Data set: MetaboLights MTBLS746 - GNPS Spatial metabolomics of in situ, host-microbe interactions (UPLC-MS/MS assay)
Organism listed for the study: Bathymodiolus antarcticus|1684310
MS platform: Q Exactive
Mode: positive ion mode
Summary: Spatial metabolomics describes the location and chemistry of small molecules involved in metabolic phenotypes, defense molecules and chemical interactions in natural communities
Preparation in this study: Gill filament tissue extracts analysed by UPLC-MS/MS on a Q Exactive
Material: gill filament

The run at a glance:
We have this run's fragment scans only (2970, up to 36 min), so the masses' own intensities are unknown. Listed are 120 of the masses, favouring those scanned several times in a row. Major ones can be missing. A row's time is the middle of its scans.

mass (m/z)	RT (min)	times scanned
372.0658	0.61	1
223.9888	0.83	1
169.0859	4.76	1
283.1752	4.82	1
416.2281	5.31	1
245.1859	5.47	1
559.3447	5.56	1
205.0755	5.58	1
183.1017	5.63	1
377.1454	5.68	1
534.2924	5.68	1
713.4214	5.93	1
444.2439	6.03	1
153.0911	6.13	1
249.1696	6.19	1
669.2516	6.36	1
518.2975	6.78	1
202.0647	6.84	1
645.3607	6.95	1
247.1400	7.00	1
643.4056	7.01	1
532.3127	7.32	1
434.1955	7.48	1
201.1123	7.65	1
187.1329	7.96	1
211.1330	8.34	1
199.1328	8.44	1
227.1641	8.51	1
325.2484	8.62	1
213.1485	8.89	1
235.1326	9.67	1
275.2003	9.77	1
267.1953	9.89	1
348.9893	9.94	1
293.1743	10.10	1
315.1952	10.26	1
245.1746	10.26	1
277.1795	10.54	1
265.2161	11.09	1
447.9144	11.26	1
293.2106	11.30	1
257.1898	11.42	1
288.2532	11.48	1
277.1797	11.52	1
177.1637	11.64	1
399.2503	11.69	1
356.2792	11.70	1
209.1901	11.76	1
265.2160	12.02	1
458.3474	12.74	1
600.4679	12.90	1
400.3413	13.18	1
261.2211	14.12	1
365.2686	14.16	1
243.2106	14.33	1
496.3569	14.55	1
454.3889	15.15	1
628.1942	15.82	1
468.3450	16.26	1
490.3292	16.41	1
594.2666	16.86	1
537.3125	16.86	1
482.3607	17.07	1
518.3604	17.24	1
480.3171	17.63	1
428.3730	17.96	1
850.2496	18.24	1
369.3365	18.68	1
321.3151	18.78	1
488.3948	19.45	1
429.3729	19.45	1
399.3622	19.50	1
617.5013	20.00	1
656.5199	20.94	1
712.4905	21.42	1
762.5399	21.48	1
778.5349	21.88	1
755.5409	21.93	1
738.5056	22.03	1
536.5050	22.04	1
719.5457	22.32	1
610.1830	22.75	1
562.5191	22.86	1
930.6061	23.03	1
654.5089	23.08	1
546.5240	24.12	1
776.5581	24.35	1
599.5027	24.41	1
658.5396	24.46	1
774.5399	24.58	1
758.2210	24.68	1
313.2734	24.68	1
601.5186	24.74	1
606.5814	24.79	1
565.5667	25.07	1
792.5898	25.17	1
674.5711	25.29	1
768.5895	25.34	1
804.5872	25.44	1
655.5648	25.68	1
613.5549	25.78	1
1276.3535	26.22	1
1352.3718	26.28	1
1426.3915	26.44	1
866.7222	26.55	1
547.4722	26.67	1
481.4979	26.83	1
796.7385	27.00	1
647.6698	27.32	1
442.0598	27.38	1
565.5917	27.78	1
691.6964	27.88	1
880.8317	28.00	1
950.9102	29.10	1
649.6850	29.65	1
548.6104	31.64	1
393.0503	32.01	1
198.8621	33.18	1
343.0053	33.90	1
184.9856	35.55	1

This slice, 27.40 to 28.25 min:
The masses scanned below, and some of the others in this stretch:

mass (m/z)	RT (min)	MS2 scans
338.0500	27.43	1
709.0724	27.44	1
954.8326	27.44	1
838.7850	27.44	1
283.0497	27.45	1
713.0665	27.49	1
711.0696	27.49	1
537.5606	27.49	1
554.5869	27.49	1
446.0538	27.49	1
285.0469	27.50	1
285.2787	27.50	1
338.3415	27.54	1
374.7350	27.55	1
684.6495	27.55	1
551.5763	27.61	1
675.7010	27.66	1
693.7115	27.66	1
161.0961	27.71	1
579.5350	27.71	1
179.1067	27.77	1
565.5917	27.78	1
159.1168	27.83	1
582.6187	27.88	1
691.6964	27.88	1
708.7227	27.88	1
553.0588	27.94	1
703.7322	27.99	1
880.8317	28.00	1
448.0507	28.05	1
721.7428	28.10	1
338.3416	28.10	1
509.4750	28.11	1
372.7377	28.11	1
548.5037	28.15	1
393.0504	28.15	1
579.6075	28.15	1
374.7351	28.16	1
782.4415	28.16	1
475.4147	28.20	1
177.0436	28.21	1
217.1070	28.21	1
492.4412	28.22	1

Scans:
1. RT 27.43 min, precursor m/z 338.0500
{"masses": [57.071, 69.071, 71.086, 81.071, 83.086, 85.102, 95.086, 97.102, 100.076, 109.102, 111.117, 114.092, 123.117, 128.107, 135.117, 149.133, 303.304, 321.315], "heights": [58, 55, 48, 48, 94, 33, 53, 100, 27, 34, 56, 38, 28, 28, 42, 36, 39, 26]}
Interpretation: Fragments with one fitting formula: 135.117 C10H15+, 128.107 C7H14NO+, 123.117 C9H15+, 114.092 C6H12NO+, 111.117 C8H15+, 109.102 C8H13+, 100.076 C5H10NO+, 97.102 C7H13+, 95.086 C7H11+, 85.102 C6H13+, 83.086 C6H11+, 81.071 C6H9+, 69.071 C5H9+.

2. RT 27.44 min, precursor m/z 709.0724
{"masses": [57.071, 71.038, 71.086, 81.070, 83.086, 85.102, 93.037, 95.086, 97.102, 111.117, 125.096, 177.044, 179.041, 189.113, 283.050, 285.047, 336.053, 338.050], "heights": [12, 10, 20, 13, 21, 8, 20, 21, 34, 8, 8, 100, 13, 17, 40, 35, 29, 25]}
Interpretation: Fragments with one fitting formula: 125.096 C8H13O+, 111.117 C8H15+, 97.102 C7H13+, 95.086 C7H11+, 85.102 C6H13+, 83.086 C6H11+, 81.070 C6H9+, 71.086 C5H11+.

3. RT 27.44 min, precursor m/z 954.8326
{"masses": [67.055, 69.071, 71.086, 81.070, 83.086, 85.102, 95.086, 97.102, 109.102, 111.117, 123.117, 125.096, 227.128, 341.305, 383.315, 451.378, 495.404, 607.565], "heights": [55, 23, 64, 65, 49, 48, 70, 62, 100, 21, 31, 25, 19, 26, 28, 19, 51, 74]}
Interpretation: Fragments with one fitting formula: 125.096 C8H13O+, 123.117 C9H15+, 111.117 C8H15+, 109.102 C8H13+, 97.102 C7H13+, 95.086 C7H11+, 85.102 C6H13+, 83.086 C6H11+, 81.070 C6H9+, 71.086 C5H11+, 69.071 C5H9+, 67.055 C5H7+.

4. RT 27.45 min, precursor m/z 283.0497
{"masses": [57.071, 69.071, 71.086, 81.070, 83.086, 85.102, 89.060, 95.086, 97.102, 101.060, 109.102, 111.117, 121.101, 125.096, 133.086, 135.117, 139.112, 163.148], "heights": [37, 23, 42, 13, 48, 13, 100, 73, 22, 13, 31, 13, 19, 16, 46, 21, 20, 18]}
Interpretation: Fragments with one fitting formula: 133.086 C6H13O3+, 125.096 C8H13O+, 101.060 C5H9O2+, 97.102 C7H13+, 95.086 C7H11+, 89.060 C4H9O2+, 85.102 C6H13+, 83.086 C6H11+, 81.070 C6H9+, 71.086 C5H11+, 69.071 C5H9+. Possible markers: 133.086 (polyethylene glycol unit), 89.060 (polyethylene glycol unit). Tentative formulas, best first: C9H17O6P2+, score 0.11.

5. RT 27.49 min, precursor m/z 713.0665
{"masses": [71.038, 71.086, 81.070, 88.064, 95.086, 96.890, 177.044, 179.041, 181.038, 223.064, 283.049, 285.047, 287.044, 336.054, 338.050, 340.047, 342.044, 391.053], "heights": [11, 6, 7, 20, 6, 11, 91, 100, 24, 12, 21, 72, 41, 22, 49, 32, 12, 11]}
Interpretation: Fragments with one fitting formula: 95.086 C7H11+, 81.070 C6H9+, 71.086 C5H11+.

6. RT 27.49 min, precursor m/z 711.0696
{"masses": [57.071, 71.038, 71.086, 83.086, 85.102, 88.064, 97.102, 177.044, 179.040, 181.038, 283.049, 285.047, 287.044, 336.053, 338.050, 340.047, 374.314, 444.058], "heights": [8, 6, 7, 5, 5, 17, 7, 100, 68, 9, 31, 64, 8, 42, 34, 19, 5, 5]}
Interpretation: Fragments with one fitting formula: 97.102 C7H13+, 83.086 C6H11+, 71.086 C5H11+.

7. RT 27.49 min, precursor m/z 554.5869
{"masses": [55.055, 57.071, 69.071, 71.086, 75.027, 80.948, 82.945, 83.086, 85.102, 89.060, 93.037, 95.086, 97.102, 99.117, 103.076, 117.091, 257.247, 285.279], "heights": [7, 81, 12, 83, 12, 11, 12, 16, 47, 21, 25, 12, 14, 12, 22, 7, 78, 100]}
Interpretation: C36H76NO2+; most likely C36H72O2 as [M+NH4]+. No structure assigned.
Peak assignments: 257.247: C16H33O2+; 117.091: C6H13O2+; 103.076: C5H11O2+; 99.117: C7H15+; 97.102: C7H13+; 95.086: C7H11+; 85.102: C6H13+; 83.086: C6H11+; 71.086: C5H11+; 69.071: C5H9+; 57.071: C4H9+; 55.055: C4H7+

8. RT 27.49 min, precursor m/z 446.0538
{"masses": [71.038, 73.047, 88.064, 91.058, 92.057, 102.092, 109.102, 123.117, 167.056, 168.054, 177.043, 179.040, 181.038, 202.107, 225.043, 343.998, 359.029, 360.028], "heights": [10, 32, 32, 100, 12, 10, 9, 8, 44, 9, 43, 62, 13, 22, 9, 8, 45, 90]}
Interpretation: Fragments with one fitting formula: 123.117 C9H15+, 109.102 C8H13+, 102.092 C5H12NO+.

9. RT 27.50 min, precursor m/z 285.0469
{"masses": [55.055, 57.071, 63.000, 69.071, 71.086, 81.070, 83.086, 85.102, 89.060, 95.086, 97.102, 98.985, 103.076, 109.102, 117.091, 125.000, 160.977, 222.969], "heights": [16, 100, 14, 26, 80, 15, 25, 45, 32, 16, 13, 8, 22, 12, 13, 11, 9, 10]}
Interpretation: Fragments with one fitting formula: 103.076 C5H11O2+, 89.060 C4H9O2+, 83.086 C6H11+, 81.070 C6H9+, 71.086 C5H11+, 69.071 C5H9+. Possible markers: 89.060 (polyethylene glycol unit).

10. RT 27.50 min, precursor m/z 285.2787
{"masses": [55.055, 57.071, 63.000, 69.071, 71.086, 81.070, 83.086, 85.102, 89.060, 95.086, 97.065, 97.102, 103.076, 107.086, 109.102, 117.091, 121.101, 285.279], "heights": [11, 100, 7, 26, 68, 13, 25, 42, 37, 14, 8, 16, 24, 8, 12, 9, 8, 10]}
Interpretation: Likely stearic acid, CCCCCCCCCCCCCCCCCC(=O)O or a close isomer (C18H36O2, [M+H]+). Class: Fatty Acyls.
Ranked candidates for C18H36O2 [M+H]+: stearic acid, CCCCCCCCCCCCCCCCCC(=O)O 43%; ethyl hexadecanoate, CCCCCCCCCCCCCCCC(=O)OCC 6%; other 51%
Peak assignments: 285.279: precursor; 121.101: C9H13+; 117.091: C6H13O2+; 109.102: C8H13+; 107.086: C8H11+; 103.076: C5H11O2+; 97.102: C7H13+; 97.065: C6H9O+; 95.086: C7H11+; 85.102: C6H13+; 83.086: C6H11+; 81.070: C6H9+; 71.086: C5H11+; 69.071: C5H9+; 57.071: C4H9+; 55.055: C4H7+

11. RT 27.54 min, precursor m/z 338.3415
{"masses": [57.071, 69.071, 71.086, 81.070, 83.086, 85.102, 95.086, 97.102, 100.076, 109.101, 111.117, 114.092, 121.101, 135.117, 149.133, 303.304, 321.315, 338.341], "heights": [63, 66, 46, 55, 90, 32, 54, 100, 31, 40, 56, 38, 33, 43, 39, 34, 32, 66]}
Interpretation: Ion formula C22H44NO+; adduct and structure open. May be an in-source fragment.
Peak assignments: 338.341: precursor; 149.133: C11H17+; 135.117: C10H15+; 121.101: C9H13+; 114.092: C6H12NO+; 111.117: C8H15+; 109.101: C8H13+; 100.076: C5H10NO+; 97.102: C7H13+; 95.086: C7H11+; 85.102: C6H13+; 83.086: C6H11+; 81.070: C6H9+; 71.086: C5H11+; 69.071: C5H9+; 57.071: C4H9+

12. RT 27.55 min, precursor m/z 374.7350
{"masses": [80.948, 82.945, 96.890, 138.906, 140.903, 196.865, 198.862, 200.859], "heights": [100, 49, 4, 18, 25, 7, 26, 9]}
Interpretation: Reads as inorganic or metal-containing ion.

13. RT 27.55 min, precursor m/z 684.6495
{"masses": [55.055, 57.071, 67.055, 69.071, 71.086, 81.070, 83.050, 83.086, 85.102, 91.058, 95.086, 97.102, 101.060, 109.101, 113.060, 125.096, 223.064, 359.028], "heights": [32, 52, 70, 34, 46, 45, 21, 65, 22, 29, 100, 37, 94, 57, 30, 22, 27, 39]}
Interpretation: [M+NH4]+ of C42H82O5; a weak lead is (3-methoxy-2-nonadecanoyloxypropyl) nonadecanoate, CCCCCCCCCCCCCCCCCCC(=O)OCC(COC)OC(=O)CCCCCCCCCCCCCCCCCC or something close to it. Class: Glycerolipids.
Peak assignments: 125.096: C8H13O+; 113.060: C6H9O2+; 109.101: C8H13+; 101.060: C5H9O2+; 97.102: C7H13+; 95.086: C7H11+; 85.102: C6H13+; 83.086: C6H11+; 83.050: C5H7O+; 81.070: C6H9+; 71.086: C5H11+; 69.071: C5H9+; 67.055: C5H7+; 57.071: C4H9+; 55.055: C4H7+

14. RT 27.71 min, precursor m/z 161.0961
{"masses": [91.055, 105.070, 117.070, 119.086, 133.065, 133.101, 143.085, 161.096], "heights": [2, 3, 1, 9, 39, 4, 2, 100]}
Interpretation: Ion formula C11H13O+; adduct and structure open.
Peak assignments: 161.096: precursor; 143.085: C11H11+ (H2O lost); 133.101: C10H13+ (CO lost); 133.065: C9H9O+ (C2H4 lost); 119.086: C9H11+ (C2H2O lost); 105.070: C8H9+ (C3H4O lost); 91.055: C7H7+ (C4H6O lost)

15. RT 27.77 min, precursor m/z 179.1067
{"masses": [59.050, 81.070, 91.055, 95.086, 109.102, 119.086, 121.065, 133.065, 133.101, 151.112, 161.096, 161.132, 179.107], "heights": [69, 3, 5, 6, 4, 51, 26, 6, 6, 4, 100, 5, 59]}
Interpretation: C11H15O2+; most likely C11H14O2 as [M+H]+. No structure assigned. Class: Organooxygen compounds.
Ranked candidates for C11H14O2 [M+H]+: 1-[4-(2-hydroxypropan-2-yl)phenyl]ethanone, CC(=O)c1ccc(C(C)(C)O)cc1 31%; 1-[3-(2-hydroxypropan-2-yl)phenyl]ethanone, CC(=O)c1cccc(C(C)(C)O)c1 8%; other 61%
Peak assignments: 179.107: precursor; 161.096: C11H13O+ (H2O lost); 133.101: C10H13+ (CH2O2 lost); 133.065: C9H9O+ (C2H6O lost); 121.065: C8H9O+ (C3H6O lost); 119.086: C9H11+ (C2H4O2 lost); 95.086: C7H11+ (C4H4O2 lost); 91.055: C7H7+ (C4H8O2 lost); 59.050: C3H7O+

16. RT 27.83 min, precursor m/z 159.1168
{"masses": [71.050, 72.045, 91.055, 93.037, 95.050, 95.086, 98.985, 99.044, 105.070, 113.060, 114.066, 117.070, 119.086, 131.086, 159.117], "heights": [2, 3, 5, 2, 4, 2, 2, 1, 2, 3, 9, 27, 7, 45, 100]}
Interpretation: Ion formula C12H15+; adduct and structure open.
Peak assignments: 159.117: precursor; 131.086: C10H11+ (C2H4 lost); 119.086: C9H11+ (C3H4 lost); 117.070: C9H9+ (C3H6 lost); 105.070: C8H9+ (C4H6 lost); 95.086: C7H11+ (C5H4 lost); 91.055: C7H7+ (C5H8 lost)

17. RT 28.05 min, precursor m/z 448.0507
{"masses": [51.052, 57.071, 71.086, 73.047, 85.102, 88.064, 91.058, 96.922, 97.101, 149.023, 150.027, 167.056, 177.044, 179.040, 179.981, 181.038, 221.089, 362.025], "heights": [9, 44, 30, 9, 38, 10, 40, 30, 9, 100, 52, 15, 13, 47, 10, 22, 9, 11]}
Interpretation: Fragments with one fitting formula: 149.023 C8H5O3+, 97.101 C7H13+, 85.102 C6H13+. Possible markers: 149.023 (phthalate).

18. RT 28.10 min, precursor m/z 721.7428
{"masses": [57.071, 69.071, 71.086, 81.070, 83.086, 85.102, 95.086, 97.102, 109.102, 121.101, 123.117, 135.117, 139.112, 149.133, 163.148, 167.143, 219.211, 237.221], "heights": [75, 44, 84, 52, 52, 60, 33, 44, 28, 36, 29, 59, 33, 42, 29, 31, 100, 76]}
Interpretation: Fragments with one fitting formula: 163.148 C12H19+, 149.133 C11H17+, 139.112 C9H15O+, 135.117 C10H15+, 123.117 C9H15+, 121.101 C9H13+, 109.102 C8H13+, 97.102 C7H13+, 95.086 C7H11+, 85.102 C6H13+, 83.086 C6H11+, 81.070 C6H9+, 71.086 C5H11+, 69.071 C5H9+.

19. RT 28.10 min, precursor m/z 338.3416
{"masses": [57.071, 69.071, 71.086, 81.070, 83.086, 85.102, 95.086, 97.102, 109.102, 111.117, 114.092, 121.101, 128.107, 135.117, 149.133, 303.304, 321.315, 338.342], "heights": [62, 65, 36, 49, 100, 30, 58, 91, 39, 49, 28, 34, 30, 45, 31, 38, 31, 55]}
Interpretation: C22H44NO+; most likely C22H43NO as [M+H]+. No structure assigned. Class: Fatty Acyls.
Peak assignments: 338.342: precursor; 149.133: C11H17+; 135.117: C10H15+; 128.107: C7H14NO+; 121.101: C9H13+; 114.092: C6H12NO+; 111.117: C8H15+; 109.102: C8H13+; 97.102: C7H13+; 95.086: C7H11+; 85.102: C6H13+; 83.086: C6H11+; 81.070: C6H9+; 71.086: C5H11+; 69.071: C5H9+; 57.071: C4H9+

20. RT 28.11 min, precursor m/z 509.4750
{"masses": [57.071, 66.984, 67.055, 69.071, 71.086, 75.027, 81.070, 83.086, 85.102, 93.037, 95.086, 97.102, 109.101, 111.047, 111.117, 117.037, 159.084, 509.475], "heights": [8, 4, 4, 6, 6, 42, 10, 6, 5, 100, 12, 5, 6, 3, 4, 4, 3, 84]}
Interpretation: Fragments with one fitting formula: 109.101 C8H13+, 97.102 C7H13+, 95.086 C7H11+, 83.086 C6H11+, 81.070 C6H9+, 71.086 C5H11+. Tentative formulas, best first: C33H65OS+, score 0.50.

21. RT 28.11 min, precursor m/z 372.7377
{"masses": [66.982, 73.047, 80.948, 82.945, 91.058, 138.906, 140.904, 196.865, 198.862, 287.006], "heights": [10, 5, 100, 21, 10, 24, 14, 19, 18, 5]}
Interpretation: Reads as inorganic or metal-containing ion.

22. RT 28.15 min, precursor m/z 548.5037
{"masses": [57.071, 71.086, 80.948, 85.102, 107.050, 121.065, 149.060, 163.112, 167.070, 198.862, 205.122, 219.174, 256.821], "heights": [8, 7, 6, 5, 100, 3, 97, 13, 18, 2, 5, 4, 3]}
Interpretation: Likely Irganox 1076, CCCCCCCCCCCCCCCCCCOC(=O)CCc1cc(C(C)(C)C)c(O)c(C(C)(C)C)c1 or a close isomer (C35H62O3, [M+NH4]+). Class: Fatty Acyls.
Peak assignments: 219.174: C15H23O+; 205.122: C13H17O2+; 167.070: C9H11O3+; 163.112: C11H15O+; 149.060: C9H9O2+; 107.050: C7H7O+; 85.102: C6H13+; 71.086: C5H11+; 57.071: C4H9+

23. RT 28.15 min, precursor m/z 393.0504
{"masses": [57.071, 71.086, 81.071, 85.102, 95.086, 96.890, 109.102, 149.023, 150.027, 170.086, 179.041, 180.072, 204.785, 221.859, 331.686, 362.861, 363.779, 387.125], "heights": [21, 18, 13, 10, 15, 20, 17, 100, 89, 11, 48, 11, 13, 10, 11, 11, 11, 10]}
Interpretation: Fragments with one fitting formula: 95.086 C7H11+, 81.071 C6H9+, 71.086 C5H11+. Tentative formulas, best first: C18H12F3N2O3S+, score 0.89. The first would be C18H11F3N2O3S as [M+H]+.

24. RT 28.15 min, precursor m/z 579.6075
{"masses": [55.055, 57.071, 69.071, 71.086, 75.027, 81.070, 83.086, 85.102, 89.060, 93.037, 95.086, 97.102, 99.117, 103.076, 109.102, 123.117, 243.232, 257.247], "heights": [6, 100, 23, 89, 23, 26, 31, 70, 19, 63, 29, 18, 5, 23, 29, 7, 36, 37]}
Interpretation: Ion formula probably C39H79O2+. This ion alone may not settle the call.
Peak assignments: 243.232: C15H31O2+; 123.117: C9H15+; 109.102: C8H13+; 103.076: C5H11O2+; 99.117: C7H15+; 97.102: C7H13+; 95.086: C7H11+; 85.102: C6H13+; 83.086: C6H11+; 81.070: C6H9+; 71.086: C5H11+; 69.071: C5H9+; 57.071: C4H9+; 55.055: C4H7+

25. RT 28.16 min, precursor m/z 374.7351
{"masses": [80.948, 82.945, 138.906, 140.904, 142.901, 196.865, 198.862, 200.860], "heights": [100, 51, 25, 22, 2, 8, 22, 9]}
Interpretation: Reads as inorganic or metal-containing ion.

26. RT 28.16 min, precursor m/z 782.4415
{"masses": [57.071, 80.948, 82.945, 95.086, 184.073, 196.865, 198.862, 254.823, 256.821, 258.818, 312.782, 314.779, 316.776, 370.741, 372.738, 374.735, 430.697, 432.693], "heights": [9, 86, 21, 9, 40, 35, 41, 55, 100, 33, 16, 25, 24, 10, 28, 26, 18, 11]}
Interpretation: Fragments with one fitting formula: 95.086 C7H11+.

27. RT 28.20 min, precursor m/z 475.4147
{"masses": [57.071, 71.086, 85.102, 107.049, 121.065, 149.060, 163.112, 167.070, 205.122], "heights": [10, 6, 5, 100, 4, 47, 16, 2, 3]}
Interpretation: Likely octadecyl 3-(3-tert-butyl-4-hydroxyphenyl)propanoate, CCCCCCCCCCCCCCCCCCOC(=O)CCc1ccc(O)c(C(C)(C)C)c1 or a close isomer (C31H54O3, [M+H]+). Class: Fatty Acyls.
Peak assignments: 163.112: C11H15O+; 149.060: C9H9O2+; 107.049: C7H7O+; 85.102: C6H13+; 71.086: C5H11+; 57.071: C4H9+

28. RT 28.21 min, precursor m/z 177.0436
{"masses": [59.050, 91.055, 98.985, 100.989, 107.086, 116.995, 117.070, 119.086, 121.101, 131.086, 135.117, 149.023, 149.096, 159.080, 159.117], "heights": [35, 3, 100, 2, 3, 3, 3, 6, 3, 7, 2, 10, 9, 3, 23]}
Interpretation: Fragments with one fitting formula: 149.023 C8H5O3+.

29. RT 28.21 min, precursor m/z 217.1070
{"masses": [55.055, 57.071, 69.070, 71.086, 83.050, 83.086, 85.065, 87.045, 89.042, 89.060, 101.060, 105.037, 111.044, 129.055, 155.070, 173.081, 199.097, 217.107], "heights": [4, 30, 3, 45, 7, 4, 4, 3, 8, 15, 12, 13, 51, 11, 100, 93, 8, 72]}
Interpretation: Ion formula C10H17O5+; adduct and structure open.
Peak assignments: 217.107: precursor; 199.097: C10H15O4+ (H2O lost); 173.081: C8H13O4+ (C2H4O lost); 155.070: C8H11O3+ (C2H6O2 lost); 129.055: C6H9O3+ (C4H8O2 lost); 111.044: C6H7O2+; 101.060: C5H9O2+; 89.060: C4H9O2+; 83.086: C6H11+; 83.050: C5H7O+; 71.086: C5H11+; 57.071: C4H9+

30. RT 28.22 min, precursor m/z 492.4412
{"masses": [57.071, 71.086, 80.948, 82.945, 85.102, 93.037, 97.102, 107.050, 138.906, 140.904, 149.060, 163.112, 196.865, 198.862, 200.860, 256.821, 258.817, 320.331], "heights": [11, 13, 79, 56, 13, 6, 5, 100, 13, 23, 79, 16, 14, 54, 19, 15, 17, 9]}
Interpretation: C31H58NO3+; most likely C31H54O3 as [M+NH4]+. No structure assigned. Some main peaks are unassigned, so the spectrum may be mixed.

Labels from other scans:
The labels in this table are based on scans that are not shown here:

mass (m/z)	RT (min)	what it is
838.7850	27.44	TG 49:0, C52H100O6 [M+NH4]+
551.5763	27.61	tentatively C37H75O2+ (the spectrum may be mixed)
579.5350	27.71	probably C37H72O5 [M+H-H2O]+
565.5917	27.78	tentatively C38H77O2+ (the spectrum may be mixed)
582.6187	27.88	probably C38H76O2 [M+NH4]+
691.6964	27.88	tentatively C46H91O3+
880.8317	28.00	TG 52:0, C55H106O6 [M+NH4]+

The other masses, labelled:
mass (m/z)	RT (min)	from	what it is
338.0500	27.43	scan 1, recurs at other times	no label (perhaps background, or a peak's tail)
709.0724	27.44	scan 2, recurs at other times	no label (perhaps background, or a peak's tail)
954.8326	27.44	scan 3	no label
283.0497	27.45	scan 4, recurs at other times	no label (perhaps background, or a peak's tail)
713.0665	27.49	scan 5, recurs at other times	no label (perhaps background, or a peak's tail)
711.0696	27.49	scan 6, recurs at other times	no label (perhaps background, or a peak's tail)
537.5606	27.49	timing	probably [M+H]+ of the molecule that gives 554.5869 (C36H72O2)
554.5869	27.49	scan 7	probably C36H72O2 [M+NH4]+
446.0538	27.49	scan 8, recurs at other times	no label (perhaps background, or a peak's tail)
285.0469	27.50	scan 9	no label
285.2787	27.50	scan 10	likely stearic acid or an isomer, C18H36O2 [M+H]+
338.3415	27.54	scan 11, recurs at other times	C22H44NO+ (perhaps background, or a peak's tail)
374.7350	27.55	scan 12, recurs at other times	probably an inorganic or metal-containing ion (perhaps background, or a peak's tail)
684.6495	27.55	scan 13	tentatively (3-methoxy-2-nonadecanoyloxypropyl) nonadecanoate or an isomer, C42H82O5 [M+NH4]+
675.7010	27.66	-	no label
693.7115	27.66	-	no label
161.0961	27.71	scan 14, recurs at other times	C11H13O+ (perhaps background, or a peak's tail)
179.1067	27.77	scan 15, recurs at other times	probably C11H14O2 [M+H]+ (perhaps background, or a peak's tail)
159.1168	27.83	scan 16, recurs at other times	C12H15+ (perhaps background, or a peak's tail)
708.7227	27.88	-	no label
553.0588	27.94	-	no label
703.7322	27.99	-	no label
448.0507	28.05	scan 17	no label
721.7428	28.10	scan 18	no label
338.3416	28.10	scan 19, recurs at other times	probably C22H43NO [M+H]+ (perhaps background, or a peak's tail)
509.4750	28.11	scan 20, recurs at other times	no label (perhaps background, or a peak's tail)
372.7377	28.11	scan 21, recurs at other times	probably an inorganic or metal-containing ion (perhaps background, or a peak's tail)
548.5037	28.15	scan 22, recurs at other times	likely Irganox 1076 or an isomer, C35H62O3 [M+NH4]+, usually a lab contaminant (perhaps background, or a peak's tail)
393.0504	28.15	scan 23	no label
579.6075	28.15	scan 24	tentatively C39H79O2+
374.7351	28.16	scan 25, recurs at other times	probably an inorganic or metal-containing ion (perhaps background, or a peak's tail)
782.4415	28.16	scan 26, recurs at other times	no label (perhaps background, or a peak's tail)
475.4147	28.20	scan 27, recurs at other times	likely octadecyl 3-(3-tert-butyl-4-hydroxyphenyl)propanoate or an isomer, C31H54O3 [M+H]+, usually a lab contaminant (perhaps background, or a peak's tail)
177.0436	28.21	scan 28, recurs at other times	no label (perhaps background, or a peak's tail)
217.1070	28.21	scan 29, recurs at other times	C10H17O5+ (perhaps background, or a peak's tail)
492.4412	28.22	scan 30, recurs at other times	probably C31H54O3 [M+NH4]+ (the spectrum may be mixed) (perhaps background, or a peak's tail)

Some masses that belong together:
- At 27.49 min, 2 masses probably come from one molecule, C36H72O2: 554.5869 [M+NH4]+ and 537.5606 [M+H]+.